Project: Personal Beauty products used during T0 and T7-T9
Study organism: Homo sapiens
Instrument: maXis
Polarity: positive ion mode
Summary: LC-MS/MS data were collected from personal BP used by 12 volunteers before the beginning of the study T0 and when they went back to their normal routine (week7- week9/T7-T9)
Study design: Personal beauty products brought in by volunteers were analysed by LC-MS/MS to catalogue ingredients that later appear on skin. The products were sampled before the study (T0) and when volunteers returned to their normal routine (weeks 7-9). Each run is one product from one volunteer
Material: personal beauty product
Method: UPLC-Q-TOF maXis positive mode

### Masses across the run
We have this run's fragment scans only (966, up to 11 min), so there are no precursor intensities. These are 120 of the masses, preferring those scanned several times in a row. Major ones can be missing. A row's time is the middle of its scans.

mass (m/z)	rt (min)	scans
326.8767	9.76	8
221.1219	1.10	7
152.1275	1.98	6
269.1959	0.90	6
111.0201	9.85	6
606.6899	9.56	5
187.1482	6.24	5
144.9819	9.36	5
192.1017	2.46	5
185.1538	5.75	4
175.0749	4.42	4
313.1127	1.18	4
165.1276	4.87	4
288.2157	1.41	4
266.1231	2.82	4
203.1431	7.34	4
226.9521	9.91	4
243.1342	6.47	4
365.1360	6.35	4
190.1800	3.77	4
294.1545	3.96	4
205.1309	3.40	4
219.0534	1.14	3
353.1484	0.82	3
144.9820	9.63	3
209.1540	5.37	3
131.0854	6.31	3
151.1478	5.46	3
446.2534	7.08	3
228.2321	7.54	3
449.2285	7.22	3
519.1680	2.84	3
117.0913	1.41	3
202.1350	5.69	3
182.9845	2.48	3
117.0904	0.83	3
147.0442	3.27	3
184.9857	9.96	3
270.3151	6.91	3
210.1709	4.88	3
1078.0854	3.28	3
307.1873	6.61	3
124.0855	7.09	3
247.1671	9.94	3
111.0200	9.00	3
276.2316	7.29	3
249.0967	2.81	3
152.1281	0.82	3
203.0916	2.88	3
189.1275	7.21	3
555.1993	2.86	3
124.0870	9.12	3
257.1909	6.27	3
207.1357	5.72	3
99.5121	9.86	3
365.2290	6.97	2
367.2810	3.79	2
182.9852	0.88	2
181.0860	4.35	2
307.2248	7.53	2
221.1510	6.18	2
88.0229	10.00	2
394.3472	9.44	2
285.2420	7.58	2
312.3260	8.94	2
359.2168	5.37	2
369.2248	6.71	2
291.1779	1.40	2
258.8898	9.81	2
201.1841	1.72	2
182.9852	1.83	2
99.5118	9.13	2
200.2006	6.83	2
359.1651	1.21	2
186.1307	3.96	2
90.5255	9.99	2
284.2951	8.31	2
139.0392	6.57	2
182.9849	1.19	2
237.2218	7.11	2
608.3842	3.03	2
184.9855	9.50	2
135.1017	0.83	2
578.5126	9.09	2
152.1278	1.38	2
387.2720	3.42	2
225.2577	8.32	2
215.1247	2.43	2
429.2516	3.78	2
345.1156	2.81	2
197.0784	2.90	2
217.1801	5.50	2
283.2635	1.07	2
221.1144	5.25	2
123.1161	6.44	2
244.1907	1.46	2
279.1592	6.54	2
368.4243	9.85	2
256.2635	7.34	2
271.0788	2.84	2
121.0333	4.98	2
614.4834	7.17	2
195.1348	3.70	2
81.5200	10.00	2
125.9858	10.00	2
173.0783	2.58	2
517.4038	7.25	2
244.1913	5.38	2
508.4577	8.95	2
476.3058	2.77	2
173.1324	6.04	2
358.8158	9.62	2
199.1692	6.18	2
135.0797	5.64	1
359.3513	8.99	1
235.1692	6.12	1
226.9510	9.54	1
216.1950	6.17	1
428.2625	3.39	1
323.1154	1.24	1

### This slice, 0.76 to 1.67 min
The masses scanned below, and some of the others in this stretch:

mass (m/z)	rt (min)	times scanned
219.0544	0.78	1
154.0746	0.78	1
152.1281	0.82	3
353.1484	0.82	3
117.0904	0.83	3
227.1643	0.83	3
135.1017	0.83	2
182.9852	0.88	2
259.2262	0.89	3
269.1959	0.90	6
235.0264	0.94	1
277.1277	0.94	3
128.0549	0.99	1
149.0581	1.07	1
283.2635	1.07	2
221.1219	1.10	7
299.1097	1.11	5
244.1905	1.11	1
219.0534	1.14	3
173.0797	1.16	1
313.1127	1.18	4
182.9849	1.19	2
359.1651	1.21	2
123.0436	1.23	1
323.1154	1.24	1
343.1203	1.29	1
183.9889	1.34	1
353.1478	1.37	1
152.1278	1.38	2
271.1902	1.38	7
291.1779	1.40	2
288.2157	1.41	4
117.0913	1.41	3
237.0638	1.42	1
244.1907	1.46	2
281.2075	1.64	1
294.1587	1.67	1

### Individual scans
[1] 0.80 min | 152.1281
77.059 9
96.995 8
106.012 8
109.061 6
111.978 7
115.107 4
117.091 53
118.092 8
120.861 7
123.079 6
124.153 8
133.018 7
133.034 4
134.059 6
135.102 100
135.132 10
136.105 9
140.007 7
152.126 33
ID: Ion C6H18NO3+, likely [M+NH4]+ of C6H14O3; structure open. A better scan would help confirm this. Estimated probability 0.90.
Peak assignments: m/z 77.059 C3H9O2+ (loss of C3H9NO); m/z 117.091 C6H13O2+ (loss of H2O + NH3); m/z 135.102 C6H15O3+ (loss of NH3)
Structure candidates for C6H14O3 [M+NH4]+, most likely first: 2-(2-Ethoxyethoxy)ethanol, CCOCCOCCO, p=0.25; 1,1'-oxydi-2-propanol, CC(O)COCC(C)O, p=0.05; 3-(3-hydroxypropoxy)propan-1-ol, OCCCOCCCO, p=0.04; other, p=0.66

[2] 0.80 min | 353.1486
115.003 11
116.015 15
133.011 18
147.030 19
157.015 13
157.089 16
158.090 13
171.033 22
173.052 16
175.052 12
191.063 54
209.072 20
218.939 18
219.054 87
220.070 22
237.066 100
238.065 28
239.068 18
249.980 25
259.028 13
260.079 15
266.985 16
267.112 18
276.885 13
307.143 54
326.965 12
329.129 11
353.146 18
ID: Ion formula probably C20H21N2O4+. A better scan would help confirm this. Estimated probability 0.70.
Peak assignments: m/z 115.003 C4H3O4+; m/z 209.072 C13H9N2O+; m/z 237.066 C14H9N2O2+; m/z 267.112 C16H15N2O2+ (loss of C4H6O2); m/z 307.143 C19H19N2O2+ (loss of CH2O2); m/z 353.146 precursor

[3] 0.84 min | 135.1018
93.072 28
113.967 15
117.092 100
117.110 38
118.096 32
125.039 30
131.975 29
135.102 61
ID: Elutes with scan 1, and the two masses fit one molecule, C6H14O3, as [M+NH4]+ there and [M+H]+ here. The ion is then C6H15O3+.

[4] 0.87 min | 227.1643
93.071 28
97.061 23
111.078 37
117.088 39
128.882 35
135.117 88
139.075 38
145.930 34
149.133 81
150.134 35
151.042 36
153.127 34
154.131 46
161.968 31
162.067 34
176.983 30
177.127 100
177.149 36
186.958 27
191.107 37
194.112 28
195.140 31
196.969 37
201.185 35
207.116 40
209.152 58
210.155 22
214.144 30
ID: Ion formula C13H23O3+; adduct and structure open. Some main peaks are unassigned, so the spectrum may be mixed.

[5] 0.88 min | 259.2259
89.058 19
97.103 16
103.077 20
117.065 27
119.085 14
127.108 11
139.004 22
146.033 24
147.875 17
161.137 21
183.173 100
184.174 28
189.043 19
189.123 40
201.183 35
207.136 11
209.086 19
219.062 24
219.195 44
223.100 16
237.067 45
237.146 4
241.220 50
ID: Low-mass fragments fit 103.077 C5H11O2+, 89.058 C4H9O2+. Often a marker: 89.058 (polyethylene glycol unit); isomers are possible.

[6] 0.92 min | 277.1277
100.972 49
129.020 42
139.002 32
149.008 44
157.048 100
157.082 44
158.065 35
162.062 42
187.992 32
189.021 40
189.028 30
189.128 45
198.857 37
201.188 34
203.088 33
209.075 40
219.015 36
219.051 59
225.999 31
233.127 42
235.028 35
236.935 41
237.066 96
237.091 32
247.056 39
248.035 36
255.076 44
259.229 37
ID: Ion formula probably C12H21O7+. Some main peaks are unassigned, so the spectrum may be mixed.

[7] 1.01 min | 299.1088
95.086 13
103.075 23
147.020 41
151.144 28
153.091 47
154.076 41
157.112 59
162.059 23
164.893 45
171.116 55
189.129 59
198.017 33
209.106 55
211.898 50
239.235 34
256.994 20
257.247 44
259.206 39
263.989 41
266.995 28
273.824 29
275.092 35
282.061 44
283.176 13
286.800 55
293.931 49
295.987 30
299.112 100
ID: Ion formula C12H20NaO7+; adduct and structure open. This ion alone may not settle the call. Some main peaks are unassigned, so the spectrum may be mixed.

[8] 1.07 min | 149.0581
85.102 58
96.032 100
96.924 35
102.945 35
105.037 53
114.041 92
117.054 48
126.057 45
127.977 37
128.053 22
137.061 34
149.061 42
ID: No annotation.

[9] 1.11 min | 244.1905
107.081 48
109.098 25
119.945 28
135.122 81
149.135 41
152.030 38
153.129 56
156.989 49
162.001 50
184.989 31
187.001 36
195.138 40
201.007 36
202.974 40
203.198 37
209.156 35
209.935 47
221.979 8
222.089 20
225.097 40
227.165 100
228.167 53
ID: Ion formula C13H26NO3+; adduct and structure open. Some main peaks are unassigned, so the spectrum may be mixed.

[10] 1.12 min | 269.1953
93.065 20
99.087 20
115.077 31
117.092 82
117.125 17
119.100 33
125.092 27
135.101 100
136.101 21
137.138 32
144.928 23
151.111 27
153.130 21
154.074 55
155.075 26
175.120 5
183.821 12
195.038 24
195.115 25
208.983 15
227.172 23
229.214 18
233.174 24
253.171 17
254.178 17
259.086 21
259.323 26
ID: This mass peaks at the same time as that of scan 1, and together they fit one molecule, C6H14O3, as [M+NH4]+ there and [2M+H]+ here. From this scan alone: Possibly a dimer of the ion at 135.101. Precursor loses 2 H2O to 233.174. Low-mass fragments fit 135.101 C6H15O3+.

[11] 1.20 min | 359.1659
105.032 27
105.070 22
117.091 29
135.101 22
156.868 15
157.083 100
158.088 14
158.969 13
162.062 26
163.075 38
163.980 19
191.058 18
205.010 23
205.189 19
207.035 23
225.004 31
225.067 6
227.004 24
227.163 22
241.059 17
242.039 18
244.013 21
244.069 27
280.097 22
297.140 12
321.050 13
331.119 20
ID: Low-mass fragments fit 135.101 C6H15O3+, 105.070 C8H9+.

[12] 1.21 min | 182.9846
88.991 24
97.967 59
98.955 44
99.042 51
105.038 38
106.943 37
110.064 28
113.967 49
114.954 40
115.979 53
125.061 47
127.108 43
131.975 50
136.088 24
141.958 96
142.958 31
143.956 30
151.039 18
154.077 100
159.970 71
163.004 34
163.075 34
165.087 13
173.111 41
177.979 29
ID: Likely inorganic or metal-containing ion. A better scan would help confirm this. Estimated probability 0.78.

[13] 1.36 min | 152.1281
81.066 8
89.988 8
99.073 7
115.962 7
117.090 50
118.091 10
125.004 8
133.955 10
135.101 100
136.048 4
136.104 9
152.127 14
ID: Ion C6H18NO3+, likely [M+NH4]+ of C6H14O3; structure open. Estimated probability 0.79. Likely class: Organooxygen compounds.
Peak assignments: m/z 117.090 C6H13O2+ (loss of H2O + NH3); m/z 135.101 C6H15O3+ (loss of NH3); m/z 152.127 precursor
Structure candidates for C6H14O3 [M+NH4]+, most likely first: 1,1'-oxydi-2-propanol, CC(O)COCC(C)O, p=0.17; poly(propylene glycol) macromolecule, CC(O)COC(C)CO, p=0.12; 3-(3-hydroxypropoxy)propan-1-ol, OCCCOCCCO, p=0.07; other, p=0.64

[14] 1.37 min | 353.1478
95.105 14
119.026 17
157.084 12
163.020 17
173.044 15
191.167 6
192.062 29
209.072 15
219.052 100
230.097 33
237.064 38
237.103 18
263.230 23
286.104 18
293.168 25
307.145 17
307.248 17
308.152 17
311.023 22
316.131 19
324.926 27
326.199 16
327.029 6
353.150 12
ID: Ion formula probably C20H21N2O4+. A better scan would help confirm this.

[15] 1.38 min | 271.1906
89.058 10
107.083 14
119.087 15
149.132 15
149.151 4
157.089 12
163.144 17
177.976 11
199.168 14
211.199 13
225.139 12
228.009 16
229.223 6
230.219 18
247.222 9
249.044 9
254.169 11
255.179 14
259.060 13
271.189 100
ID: Ion formula probably C15H27O4+. This ion alone may not settle the call.

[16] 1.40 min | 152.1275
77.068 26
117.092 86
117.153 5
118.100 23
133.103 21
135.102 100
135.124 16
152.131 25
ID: Ion formula probably C6H18NO3+. Estimated probability 0.87.
Peak assignments: m/z 117.092 C6H13O2+ (loss of H2O + NH3); m/z 135.102 C6H15O3+ (loss of NH3)

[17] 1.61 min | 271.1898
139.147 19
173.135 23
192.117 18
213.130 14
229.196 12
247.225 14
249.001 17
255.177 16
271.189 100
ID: Ion formula probably C15H27O4+. This ion alone may not settle the call.

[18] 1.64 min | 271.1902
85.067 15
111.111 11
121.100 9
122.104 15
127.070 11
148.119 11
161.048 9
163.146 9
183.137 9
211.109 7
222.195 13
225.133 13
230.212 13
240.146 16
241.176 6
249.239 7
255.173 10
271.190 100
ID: Ion formula probably C15H27O4+. This ion alone may not settle the call.

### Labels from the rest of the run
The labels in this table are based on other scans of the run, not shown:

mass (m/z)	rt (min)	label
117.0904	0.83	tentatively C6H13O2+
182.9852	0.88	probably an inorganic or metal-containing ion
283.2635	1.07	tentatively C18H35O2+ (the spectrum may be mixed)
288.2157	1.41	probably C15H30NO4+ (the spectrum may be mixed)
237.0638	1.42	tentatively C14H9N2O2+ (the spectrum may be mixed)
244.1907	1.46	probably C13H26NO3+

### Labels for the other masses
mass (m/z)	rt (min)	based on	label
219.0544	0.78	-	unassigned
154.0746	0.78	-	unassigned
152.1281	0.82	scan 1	probably C6H14O3 [M+NH4]+
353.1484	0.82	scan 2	tentatively C20H21N2O4+
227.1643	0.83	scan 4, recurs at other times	probably C13H23O3+ (the spectrum may be mixed) (perhaps background, or a peak's tail)
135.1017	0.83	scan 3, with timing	probably [M+H]+ of the molecule that gives 152.1281 (C6H14O3)
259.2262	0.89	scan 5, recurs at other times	unassigned (perhaps background, or a peak's tail)
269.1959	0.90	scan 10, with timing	probably [2M+H]+ of the molecule that gives 152.1281 (C6H14O3)
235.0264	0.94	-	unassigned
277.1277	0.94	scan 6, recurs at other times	tentatively C12H21O7+ (the spectrum may be mixed) (perhaps background, or a peak's tail)
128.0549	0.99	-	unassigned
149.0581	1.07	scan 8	unassigned
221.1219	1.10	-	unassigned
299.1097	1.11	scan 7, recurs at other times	probably C12H20NaO7+ (the spectrum may be mixed) (perhaps background, or a peak's tail)
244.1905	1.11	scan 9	probably C13H26NO3+ (the spectrum may be mixed)
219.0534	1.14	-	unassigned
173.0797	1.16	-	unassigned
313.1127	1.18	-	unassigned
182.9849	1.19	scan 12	probably an inorganic or metal-containing ion
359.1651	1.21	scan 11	unassigned
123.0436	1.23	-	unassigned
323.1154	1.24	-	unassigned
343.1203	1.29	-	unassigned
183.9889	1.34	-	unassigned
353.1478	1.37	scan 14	tentatively C20H21N2O4+
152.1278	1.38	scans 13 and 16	probably C6H14O3 [M+NH4]+
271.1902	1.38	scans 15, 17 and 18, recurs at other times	tentatively C15H27O4+ (perhaps background, or a peak's tail)
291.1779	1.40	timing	probably [2M+Na]+ of the molecule that gives 152.1278 (C6H14O3)
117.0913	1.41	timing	probably [M+H-H2O]+ of the molecule that gives 152.1278 (C6H14O3)
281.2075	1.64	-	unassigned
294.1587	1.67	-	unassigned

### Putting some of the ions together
- At 0.82 min, 3 masses probably come from one molecule, C6H14O3: 152.1281 [M+NH4]+, 135.1017 [M+H]+ and 269.1959 [2M+H]+.
- At 1.38 min, 3 masses probably come from one molecule, C6H14O3: 152.1278 [M+NH4]+, 117.0913 [M+H-H2O]+ and 291.1779 [2M+Na]+.